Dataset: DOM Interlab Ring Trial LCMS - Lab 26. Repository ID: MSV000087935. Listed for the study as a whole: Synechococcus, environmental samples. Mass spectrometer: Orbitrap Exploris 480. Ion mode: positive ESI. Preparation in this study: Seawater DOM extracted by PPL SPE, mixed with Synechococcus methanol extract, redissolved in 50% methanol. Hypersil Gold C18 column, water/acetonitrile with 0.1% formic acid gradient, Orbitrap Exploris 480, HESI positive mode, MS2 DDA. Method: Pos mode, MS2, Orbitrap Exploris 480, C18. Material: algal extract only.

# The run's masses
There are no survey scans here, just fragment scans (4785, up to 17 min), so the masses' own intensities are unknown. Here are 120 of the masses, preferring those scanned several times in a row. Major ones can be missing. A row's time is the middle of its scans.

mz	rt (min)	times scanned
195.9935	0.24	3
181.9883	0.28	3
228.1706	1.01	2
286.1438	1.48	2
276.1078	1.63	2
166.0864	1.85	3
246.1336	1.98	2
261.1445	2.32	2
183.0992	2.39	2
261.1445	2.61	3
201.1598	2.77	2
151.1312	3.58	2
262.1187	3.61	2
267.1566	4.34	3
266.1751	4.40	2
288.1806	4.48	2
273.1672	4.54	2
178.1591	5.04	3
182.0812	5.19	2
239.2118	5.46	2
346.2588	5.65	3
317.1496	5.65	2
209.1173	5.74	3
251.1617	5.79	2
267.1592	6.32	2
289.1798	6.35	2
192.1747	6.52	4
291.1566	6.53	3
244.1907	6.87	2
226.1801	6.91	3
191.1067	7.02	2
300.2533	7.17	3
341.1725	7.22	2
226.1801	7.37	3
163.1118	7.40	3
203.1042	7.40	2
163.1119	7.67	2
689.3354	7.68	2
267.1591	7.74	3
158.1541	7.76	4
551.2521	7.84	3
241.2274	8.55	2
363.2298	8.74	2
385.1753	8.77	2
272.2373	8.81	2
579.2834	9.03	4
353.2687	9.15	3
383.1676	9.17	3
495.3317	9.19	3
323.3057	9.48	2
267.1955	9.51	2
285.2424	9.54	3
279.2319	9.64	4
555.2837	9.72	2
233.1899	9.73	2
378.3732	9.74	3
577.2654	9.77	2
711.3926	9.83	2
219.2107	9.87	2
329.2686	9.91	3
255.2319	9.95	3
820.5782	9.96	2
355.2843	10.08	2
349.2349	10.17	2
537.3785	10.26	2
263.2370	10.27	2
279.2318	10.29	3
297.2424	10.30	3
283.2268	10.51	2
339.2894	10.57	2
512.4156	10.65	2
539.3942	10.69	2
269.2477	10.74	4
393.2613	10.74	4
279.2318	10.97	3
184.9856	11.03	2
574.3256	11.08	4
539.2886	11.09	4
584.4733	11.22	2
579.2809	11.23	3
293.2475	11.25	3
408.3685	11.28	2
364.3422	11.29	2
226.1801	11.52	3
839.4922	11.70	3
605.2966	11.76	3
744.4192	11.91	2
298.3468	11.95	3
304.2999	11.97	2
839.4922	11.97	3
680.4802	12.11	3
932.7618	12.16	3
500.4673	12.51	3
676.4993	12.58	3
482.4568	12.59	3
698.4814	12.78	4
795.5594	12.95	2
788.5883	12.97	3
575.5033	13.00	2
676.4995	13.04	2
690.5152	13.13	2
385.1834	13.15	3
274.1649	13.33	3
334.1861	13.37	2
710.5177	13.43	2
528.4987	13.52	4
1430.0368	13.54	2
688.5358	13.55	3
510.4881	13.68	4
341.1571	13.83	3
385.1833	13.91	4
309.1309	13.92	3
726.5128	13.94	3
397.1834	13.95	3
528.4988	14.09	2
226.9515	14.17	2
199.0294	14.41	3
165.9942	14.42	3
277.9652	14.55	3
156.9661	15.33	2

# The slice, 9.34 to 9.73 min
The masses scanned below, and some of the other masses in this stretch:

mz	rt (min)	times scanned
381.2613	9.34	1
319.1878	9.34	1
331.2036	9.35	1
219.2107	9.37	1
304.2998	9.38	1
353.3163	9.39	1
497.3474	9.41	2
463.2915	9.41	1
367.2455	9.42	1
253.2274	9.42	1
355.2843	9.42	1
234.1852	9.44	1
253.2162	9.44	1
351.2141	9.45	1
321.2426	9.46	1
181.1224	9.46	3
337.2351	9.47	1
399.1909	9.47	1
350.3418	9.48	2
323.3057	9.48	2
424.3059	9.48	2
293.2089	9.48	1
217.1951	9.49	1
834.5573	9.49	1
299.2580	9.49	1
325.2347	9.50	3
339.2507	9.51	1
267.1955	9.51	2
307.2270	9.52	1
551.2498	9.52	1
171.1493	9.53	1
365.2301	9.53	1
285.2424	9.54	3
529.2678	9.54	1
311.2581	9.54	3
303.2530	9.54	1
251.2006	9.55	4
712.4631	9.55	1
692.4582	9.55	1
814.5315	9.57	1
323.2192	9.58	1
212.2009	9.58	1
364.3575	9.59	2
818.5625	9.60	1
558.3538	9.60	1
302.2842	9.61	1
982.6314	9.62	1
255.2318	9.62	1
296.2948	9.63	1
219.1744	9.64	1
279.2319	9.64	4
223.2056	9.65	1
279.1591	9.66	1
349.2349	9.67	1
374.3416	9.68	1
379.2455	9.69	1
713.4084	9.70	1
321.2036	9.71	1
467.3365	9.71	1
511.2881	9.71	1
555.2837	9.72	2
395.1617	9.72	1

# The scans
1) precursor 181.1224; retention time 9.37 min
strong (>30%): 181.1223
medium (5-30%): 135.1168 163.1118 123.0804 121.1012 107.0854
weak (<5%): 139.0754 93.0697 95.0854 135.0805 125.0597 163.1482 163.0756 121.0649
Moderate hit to Dihydroactinidiolide, CC1(C)CCCC2(C)OC(=O)C=C12; C11H16O2 as [M+H]+. The formula is firmer than the structure. Belongs to Benzofurans.
Assigned peaks: m/z 93.0697 C7H9+ (loss of C4H8O2); m/z 95.0854 C7H11+ (loss of C4H6O2); m/z 107.0854 C8H11+ (loss of C3H6O2); m/z 121.0649 C8H9O+ (loss of C3H8O); m/z 121.1012 C9H13+ (loss of C2H4O2); m/z 123.0804 C8H11O+ (loss of C3H6O); m/z 125.0597 C7H9O2+ (loss of C4H8); m/z 135.1168 C10H15+ (loss of CH2O2); m/z 139.0754 C8H11O2+ (loss of C3H6); m/z 163.1118 C11H15O+ (loss of H2O); m/z 181.1223 precursor

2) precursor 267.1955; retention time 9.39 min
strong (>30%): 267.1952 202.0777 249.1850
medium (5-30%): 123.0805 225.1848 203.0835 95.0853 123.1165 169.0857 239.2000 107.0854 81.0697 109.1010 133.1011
Likely formula C16H26O3 ([M+H]+, ion C16H27O3+).
Assigned peaks: m/z 81.0697 C6H9+; m/z 95.0853 C7H11+; m/z 107.0854 C8H11+; m/z 109.1010 C8H13+; m/z 123.0805 C8H11O+; m/z 123.1165 C9H15+; m/z 133.1011 C10H13+; m/z 169.0857 C9H13O3+ (loss of C7H14); m/z 225.1848 C14H25O2+ (loss of C2H2O); m/z 239.2000 C15H27O2+ (loss of CO); m/z 249.1850 C16H25O2+ (loss of H2O); m/z 267.1952 precursor

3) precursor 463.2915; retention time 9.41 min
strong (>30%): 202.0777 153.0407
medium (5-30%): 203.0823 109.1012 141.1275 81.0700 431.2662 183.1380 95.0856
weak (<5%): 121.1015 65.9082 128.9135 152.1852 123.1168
By mass alone: 141.1275 C9H17O+, 109.1012 C8H13+, 95.0856 C7H11+, 81.0700 C6H9+. Tentative formulas, best first: C24H39N4O5+ 0.20. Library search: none.

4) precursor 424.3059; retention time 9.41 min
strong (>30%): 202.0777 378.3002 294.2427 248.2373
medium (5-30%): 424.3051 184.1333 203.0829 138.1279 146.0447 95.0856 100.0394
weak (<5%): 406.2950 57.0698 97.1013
Likely formula C24H41NO5 ([M+H]+, ion C24H42NO5+). Likely class: Carboxylic acids and derivatives.
Assigned peaks: m/z 57.0698 C4H9+; m/z 95.0856 C7H11+; m/z 97.1013 C7H13+; m/z 100.0394 C4H6NO2+; m/z 138.1279 C9H16N+; m/z 146.0447 C5H8NO4+; m/z 184.1333 C10H18NO2+; m/z 248.2373 C17H30N+; m/z 294.2427 C18H32NO2+; m/z 378.3002 C23H40NO3+ (loss of CH2O2); m/z 406.2950 C24H40NO4+ (loss of H2O); m/z 424.3051 precursor

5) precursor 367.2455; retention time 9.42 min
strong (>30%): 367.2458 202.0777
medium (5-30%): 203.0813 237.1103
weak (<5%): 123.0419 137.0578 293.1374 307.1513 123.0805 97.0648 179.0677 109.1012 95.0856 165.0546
Composition C19H36NaO5+; not identified further. Another ion of the same compound would help confirm this.

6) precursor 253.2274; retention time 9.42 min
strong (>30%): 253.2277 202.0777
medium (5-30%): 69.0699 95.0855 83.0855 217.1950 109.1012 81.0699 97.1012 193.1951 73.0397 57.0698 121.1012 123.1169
Best ion formula, uncertain: C15H29N2O+. Another ion of the same compound would help confirm this.
Assigned peaks: m/z 57.0698 C4H9+; m/z 69.0699 C5H9+; m/z 73.0397 C2H5N2O+; m/z 81.0699 C6H9+; m/z 83.0855 C6H11+; m/z 95.0855 C7H11+; m/z 97.1012 C7H13+; m/z 109.1012 C8H13+; m/z 121.1012 C9H13+; m/z 123.1169 C9H15+; m/z 193.1951 C14H25+ (loss of CH4N2O); m/z 253.2277 precursor

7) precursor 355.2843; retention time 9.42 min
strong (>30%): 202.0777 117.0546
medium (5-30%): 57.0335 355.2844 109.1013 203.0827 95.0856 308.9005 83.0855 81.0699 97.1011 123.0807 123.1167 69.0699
Likely formula C21H38O4 ([M+H]+, ion C21H39O4+).

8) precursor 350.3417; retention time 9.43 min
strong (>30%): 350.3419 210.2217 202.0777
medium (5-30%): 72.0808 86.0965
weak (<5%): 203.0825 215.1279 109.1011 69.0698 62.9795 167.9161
Best ion formula, uncertain: C23H44NO+.
Assigned peaks: m/z 69.0698 C5H9+; m/z 72.0808 C4H10N+; m/z 86.0965 C5H12N+; m/z 109.1011 C8H13+; m/z 210.2217 C14H28N+; m/z 350.3419 precursor

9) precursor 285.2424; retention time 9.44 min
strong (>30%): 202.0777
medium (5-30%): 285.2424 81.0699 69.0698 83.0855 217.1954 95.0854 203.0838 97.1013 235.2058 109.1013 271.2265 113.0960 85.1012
Likely formula C17H32O3 ([M+H]+, ion C17H33O3+).
Assigned peaks: m/z 69.0698 C5H9+; m/z 81.0699 C6H9+; m/z 83.0855 C6H11+; m/z 85.1012 C6H13+; m/z 95.0854 C7H11+; m/z 97.1013 C7H13+; m/z 109.1013 C8H13+; m/z 113.0960 C7H13O+; m/z 217.1954 C16H25+; m/z 235.2058 C16H27O+; m/z 271.2265 C16H31O3+ (loss of CH2); m/z 285.2424 precursor

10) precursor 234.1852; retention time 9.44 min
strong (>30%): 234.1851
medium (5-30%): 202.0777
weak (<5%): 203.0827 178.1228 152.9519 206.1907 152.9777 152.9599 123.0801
Best ion formula, uncertain: C15H24NO+.

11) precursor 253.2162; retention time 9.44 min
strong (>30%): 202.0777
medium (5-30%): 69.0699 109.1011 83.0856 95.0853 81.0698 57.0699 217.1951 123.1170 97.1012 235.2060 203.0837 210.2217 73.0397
Likely formula C16H28O2 ([M+H]+, ion C16H29O2+).
Assigned peaks: m/z 57.0699 C4H9+; m/z 69.0699 C5H9+; m/z 81.0698 C6H9+; m/z 83.0856 C6H11+; m/z 95.0853 C7H11+; m/z 97.1012 C7H13+; m/z 109.1011 C8H13+; m/z 123.1170 C9H15+; m/z 217.1951 C16H25+ (loss of 2 H2O); m/z 235.2060 C16H27O+ (loss of H2O)

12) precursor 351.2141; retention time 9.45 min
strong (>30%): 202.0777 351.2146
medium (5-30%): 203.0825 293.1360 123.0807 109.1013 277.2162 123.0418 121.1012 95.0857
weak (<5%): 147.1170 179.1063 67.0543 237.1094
Best ion formula, uncertain: C18H32NaO5+. A better scan would help confirm this.

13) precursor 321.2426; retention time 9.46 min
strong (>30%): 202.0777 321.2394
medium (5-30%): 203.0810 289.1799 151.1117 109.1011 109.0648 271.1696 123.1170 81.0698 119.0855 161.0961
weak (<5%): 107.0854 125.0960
By mass alone: 151.1117 C10H15O+, 123.1170 C9H15+, 119.0855 C9H11+, 109.1011 C8H13+, 109.0648 C7H9O+, 81.0698 C6H9+. No confident formula. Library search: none.

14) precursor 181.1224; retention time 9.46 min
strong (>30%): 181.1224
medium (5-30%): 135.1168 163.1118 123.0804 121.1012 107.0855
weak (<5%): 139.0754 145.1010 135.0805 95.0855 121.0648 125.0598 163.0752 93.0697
[M+H]+ of C11H16O2. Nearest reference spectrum Dihydroactinidiolide, C12=CC(=O)OC1(C)CCCC2(C)C; the fit is partial, so an isomer is as likely. (Benzofurans).
Assigned peaks: m/z 93.0697 C7H9+ (loss of C4H8O2); m/z 95.0855 C7H11+ (loss of C4H6O2); m/z 107.0855 C8H11+ (loss of C3H6O2); m/z 121.0648 C8H9O+ (loss of C3H8O); m/z 121.1012 C9H13+ (loss of C2H4O2); m/z 123.0804 C8H11O+ (loss of C3H6O); m/z 125.0598 C7H9O2+ (loss of C4H8); m/z 135.1168 C10H15+ (loss of CH2O2); m/z 139.0754 C8H11O2+ (loss of C3H6); m/z 145.1010 C11H13+ (loss of 2 H2O); m/z 163.1118 C11H15O+ (loss of H2O); m/z 181.1224 precursor

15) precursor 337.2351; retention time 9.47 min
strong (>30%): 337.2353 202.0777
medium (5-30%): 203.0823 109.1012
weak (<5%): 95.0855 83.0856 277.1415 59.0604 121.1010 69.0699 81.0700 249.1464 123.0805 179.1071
Best ion formula, uncertain: C18H34NaO4+. The call may need more than this one scan.

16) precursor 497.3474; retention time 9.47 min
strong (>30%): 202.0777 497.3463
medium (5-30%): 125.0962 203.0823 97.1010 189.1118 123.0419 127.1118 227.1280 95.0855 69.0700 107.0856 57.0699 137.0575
By mass alone: 127.1118 C8H15O+, 125.0962 C8H13O+, 107.0856 C8H11+, 97.1010 C7H13+, 95.0855 C7H11+, 69.0700 C5H9+, 57.0699 C4H9+. No confident formula. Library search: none.

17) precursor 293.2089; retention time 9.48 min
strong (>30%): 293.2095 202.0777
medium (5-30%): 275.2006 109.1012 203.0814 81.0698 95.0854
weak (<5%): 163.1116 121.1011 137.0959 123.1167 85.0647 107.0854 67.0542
By mass alone: 123.1167 C9H15+, 109.1012 C8H13+, 95.0854 C7H11+, 85.0647 C5H9O+, 81.0698 C6H9+, 67.0542 C5H7+. No confident formula. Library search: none.

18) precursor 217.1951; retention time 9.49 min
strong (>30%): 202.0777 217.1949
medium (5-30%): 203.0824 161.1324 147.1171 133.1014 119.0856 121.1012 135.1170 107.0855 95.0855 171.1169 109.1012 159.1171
Elutes with scan 11, and together they fit one molecule, C16H28O2, as [M+H]+ there and [M+H-2H2O]+ here. That would make the ion C16H25+.

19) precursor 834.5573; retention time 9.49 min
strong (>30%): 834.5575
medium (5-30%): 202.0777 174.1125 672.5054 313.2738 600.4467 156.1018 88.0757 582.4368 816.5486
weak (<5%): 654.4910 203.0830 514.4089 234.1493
Mass differences fit C6H10O5 to 672.5054. By mass alone: 174.1125 C8H16NO3+, 156.1018 C8H14NO2+, 88.0757 C4H10NO+. No confident formula. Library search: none.

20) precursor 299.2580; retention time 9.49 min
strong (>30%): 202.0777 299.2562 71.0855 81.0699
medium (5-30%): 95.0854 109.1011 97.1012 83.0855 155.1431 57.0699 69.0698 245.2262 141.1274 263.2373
Likely formula C18H34O3 ([M+H]+, ion C18H35O3+).
Assigned peaks: m/z 57.0699 C4H9+; m/z 69.0698 C5H9+; m/z 71.0855 C5H11+; m/z 81.0699 C6H9+; m/z 83.0855 C6H11+; m/z 95.0854 C7H11+; m/z 97.1012 C7H13+; m/z 109.1011 C8H13+; m/z 141.1274 C9H17O+; m/z 155.1431 C10H19O+; m/z 245.2262 C18H29+ (loss of 3 H2O); m/z 263.2373 C18H31O+ (loss of 2 H2O); m/z 299.2562 precursor

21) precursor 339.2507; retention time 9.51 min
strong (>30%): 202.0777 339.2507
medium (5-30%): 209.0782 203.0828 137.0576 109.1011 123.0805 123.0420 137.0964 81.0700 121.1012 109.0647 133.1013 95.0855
By mass alone: 137.0964 C9H13O+, 133.1013 C10H13+, 123.0805 C8H11O+, 121.1012 C9H13+, 109.1011 C8H13+, 109.0647 C7H9O+, 95.0855 C7H11+, 81.0700 C6H9+. No confident formula. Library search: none.

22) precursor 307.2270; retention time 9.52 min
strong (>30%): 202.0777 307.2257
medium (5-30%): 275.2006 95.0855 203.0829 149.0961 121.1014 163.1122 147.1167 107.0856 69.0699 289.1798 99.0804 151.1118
Composition C19H31O3+; not identified further.

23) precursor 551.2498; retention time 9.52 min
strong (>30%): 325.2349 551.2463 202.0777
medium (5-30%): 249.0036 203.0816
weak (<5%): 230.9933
Probably SQMG 14:0, C23H44O11S, as [M+Na]+.
Assigned peaks: m/z 325.2349 C17H34NaO4+; m/z 551.2463 precursor

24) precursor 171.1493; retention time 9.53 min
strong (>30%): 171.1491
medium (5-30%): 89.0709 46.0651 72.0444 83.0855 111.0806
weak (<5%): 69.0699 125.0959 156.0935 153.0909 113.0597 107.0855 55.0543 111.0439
Likely formula C9H18N2O ([M+H]+, ion C9H19N2O+).
Possible structures for C9H18N2O [M+H]+ (probability): 44% 3-Cyclohexyl-1,1-dimethylurea, CN(C)C(=O)NC1CCCCC1; 56% other
Assigned peaks: m/z 46.0651 C2H8N+; m/z 55.0543 C4H7+; m/z 69.0699 C5H9+; m/z 72.0444 C3H6NO+ (loss of C6H13N); m/z 83.0855 C6H11+ (loss of C3H8N2O); m/z 89.0709 C3H9N2O+ (loss of C6H10); m/z 107.0855 C8H11+; m/z 111.0806 C7H11O+ (loss of C2H8N2); m/z 125.0959 C8H13O+ (loss of CH6N2); m/z 171.1491 precursor

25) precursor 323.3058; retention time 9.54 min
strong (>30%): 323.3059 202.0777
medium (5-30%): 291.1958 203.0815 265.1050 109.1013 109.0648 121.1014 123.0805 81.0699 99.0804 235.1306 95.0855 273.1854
By mass alone: 123.0805 C8H11O+, 121.1014 C9H13+, 109.1013 C8H13+, 109.0648 C7H9O+, 99.0804 C6H11O+, 95.0855 C7H11+, 81.0699 C6H9+. No confident formula. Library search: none.

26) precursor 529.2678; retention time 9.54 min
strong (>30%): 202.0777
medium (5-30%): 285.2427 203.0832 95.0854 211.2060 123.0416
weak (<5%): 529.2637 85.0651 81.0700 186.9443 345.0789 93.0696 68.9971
Comes out with scan 23, and the two masses fit one molecule, C23H44O11S, as [M+Na]+ there and [M+H]+ here. Probably SQMG 14:0, C23H44O11S, as [M+H]+. Another ion of the same compound would help confirm this.
Assigned peaks: m/z 81.0700 C6H9+; m/z 85.0651 C5H9O+; m/z 95.0854 C7H11+; m/z 211.2060 C14H27O+; m/z 285.2427 C17H33O3+; m/z 529.2637 precursor

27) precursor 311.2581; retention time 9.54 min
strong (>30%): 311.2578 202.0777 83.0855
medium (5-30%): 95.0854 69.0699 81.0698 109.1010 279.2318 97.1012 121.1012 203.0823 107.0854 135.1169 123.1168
Composition C19H35O3+; not identified further.
Assigned peaks: m/z 69.0699 C5H9+; m/z 81.0698 C6H9+; m/z 83.0855 C6H11+; m/z 95.0854 C7H11+; m/z 97.1012 C7H13+; m/z 107.0854 C8H11+; m/z 109.1010 C8H13+; m/z 121.1012 C9H13+; m/z 123.1168 C9H15+; m/z 135.1169 C10H15+; m/z 279.2318 C18H31O2+ (loss of CH4O); m/z 311.2578 precursor

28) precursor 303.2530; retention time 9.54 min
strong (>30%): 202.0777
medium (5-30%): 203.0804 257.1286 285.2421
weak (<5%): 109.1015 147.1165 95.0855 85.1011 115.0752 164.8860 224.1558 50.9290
Best ion formula, uncertain: C17H35O4+. Much of the strong signal is not assigned to this ion.

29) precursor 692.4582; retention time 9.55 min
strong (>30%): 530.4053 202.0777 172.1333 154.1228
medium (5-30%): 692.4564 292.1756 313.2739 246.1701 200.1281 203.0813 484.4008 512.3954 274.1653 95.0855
Mass differences fit C6H10O5 to 530.4053, C6H12O6 to 512.3954. By mass alone: 172.1333 C9H18NO2+, 154.1228 C9H16NO+, 95.0855 C7H11+. No confident formula. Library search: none.

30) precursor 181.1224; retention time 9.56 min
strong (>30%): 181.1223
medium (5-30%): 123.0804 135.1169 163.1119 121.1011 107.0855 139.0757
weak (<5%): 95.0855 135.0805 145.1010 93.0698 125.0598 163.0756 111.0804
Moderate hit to Dihydroactinidiolide, CC1(C)CCCC2(C)OC(=O)C=C12; C11H16O2 as [M+H]+. The formula is firmer than the structure. Class: Organoheterocyclic compounds / Benzofurans.
Assigned peaks: m/z 93.0698 C7H9+ (loss of C4H8O2); m/z 95.0855 C7H11+ (loss of C4H6O2); m/z 107.0855 C8H11+ (loss of C3H6O2); m/z 121.1011 C9H13+ (loss of C2H4O2); m/z 123.0804 C8H11O+ (loss of C3H6O); m/z 125.0598 C7H9O2+ (loss of C4H8); m/z 135.1169 C10H15+ (loss of CH2O2); m/z 139.0757 C8H11O2+ (loss of C3H6); m/z 145.1010 C11H13+ (loss of 2 H2O); m/z 163.1119 C11H15O+ (loss of H2O); m/z 181.1223 precursor

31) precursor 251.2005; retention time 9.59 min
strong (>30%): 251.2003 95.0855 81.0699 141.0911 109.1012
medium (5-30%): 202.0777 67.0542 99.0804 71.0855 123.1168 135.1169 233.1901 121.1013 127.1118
Composition C16H27O2+; not identified further.
Assigned peaks: m/z 67.0542 C5H7+; m/z 71.0855 C5H11+; m/z 81.0699 C6H9+; m/z 95.0855 C7H11+; m/z 99.0804 C6H11O+; m/z 109.1012 C8H13+; m/z 121.1013 C9H13+; m/z 123.1168 C9H15+; m/z 127.1118 C8H15O+; m/z 135.1169 C10H15+; m/z 141.0911 C8H13O2+; m/z 233.1901 C16H25O+ (loss of H2O); m/z 251.2003 precursor

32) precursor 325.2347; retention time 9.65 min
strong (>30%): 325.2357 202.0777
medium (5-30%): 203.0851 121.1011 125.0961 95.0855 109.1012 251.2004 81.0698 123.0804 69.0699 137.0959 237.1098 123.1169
By mass alone: 125.0961 C8H13O+, 123.1169 C9H15+, 123.0804 C8H11O+, 121.1011 C9H13+, 109.1012 C8H13+, 95.0855 C7H11+, 81.0698 C6H9+, 69.0699 C5H9+. No confident formula. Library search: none.

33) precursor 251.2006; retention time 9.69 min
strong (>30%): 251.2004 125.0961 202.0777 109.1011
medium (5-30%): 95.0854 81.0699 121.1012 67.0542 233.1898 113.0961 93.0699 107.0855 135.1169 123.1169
Composition C16H27O2+; not identified further.
Assigned peaks: m/z 67.0542 C5H7+; m/z 81.0699 C6H9+; m/z 93.0699 C7H9+; m/z 95.0854 C7H11+; m/z 107.0855 C8H11+; m/z 109.1011 C8H13+; m/z 113.0961 C7H13O+; m/z 121.1012 C9H13+; m/z 123.1169 C9H15+; m/z 125.0961 C8H13O+; m/z 135.1169 C10H15+; m/z 233.1898 C16H25O+ (loss of H2O); m/z 251.2004 precursor

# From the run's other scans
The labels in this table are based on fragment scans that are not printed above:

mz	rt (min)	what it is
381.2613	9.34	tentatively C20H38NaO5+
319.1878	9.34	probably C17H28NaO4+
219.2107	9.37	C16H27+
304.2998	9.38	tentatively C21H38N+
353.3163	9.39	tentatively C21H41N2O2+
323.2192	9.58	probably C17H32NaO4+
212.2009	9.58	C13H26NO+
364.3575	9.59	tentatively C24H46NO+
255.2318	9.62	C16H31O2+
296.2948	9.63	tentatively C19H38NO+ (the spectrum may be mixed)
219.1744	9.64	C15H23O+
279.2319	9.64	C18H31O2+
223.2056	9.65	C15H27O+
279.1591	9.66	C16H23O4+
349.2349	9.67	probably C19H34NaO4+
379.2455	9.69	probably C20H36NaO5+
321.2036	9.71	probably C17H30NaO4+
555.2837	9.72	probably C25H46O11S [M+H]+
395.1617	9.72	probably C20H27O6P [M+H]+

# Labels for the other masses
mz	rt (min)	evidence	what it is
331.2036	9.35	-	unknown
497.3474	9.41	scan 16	unknown
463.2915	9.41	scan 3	unknown
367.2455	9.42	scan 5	probably C19H36NaO5+
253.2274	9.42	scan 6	tentatively C15H29N2O+
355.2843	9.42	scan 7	probably C21H38O4 [M+H]+
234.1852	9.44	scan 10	tentatively C15H24NO+
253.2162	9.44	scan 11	probably C16H28O2 [M+H]+
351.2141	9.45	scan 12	tentatively C18H32NaO5+
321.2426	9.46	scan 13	unknown
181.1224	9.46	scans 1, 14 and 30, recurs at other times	tentatively Dihydroactinidiolide or an isomer, C11H16O2 [M+H]+ (perhaps background, or a peak's tail)
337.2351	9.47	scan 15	tentatively C18H34NaO4+
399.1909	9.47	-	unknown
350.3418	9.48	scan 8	tentatively C23H44NO+
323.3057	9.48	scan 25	unknown
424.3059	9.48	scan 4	probably C24H41NO5 [M+H]+
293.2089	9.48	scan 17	unknown
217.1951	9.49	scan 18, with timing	probably [M+H-2H2O]+ of the molecule that gives 253.2162 (C16H28O2)
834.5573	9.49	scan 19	unknown
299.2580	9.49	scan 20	probably C18H34O3 [M+H]+
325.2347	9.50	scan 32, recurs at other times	unknown (perhaps background, or a peak's tail)
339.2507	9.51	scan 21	unknown
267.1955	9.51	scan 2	probably C16H26O3 [M+H]+
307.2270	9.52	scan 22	probably C19H31O3+
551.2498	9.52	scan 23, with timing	probably [M+Na]+ of the molecule that gives 529.2678 (likely SQMG 14:0)
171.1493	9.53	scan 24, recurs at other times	probably C9H18N2O [M+H]+ (perhaps background, or a peak's tail)
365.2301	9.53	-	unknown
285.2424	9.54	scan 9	probably C17H32O3 [M+H]+
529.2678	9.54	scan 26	likely SQMG 14:0, C23H44O11S [M+H]+
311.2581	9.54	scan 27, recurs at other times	C19H35O3+ (perhaps background, or a peak's tail)
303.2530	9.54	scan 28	tentatively C17H35O4+ (the spectrum may be mixed)
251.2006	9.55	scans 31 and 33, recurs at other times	C16H27O2+ (perhaps background, or a peak's tail)
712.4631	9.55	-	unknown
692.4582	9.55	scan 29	unknown
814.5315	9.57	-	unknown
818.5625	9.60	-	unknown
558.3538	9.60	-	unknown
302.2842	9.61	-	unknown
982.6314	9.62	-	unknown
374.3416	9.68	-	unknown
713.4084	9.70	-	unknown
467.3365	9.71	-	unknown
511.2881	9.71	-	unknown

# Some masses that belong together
- At 9.44 min, 2 masses probably come from one molecule, C16H28O2: 253.2162 [M+H]+ and 217.1951 [M+H-2H2O]+.
- At 9.54 min, 2 masses probably come from one molecule, likely SQMG 14:0 (C23H44O11S): 529.2678 [M+H]+ and 551.2498 [M+Na]+.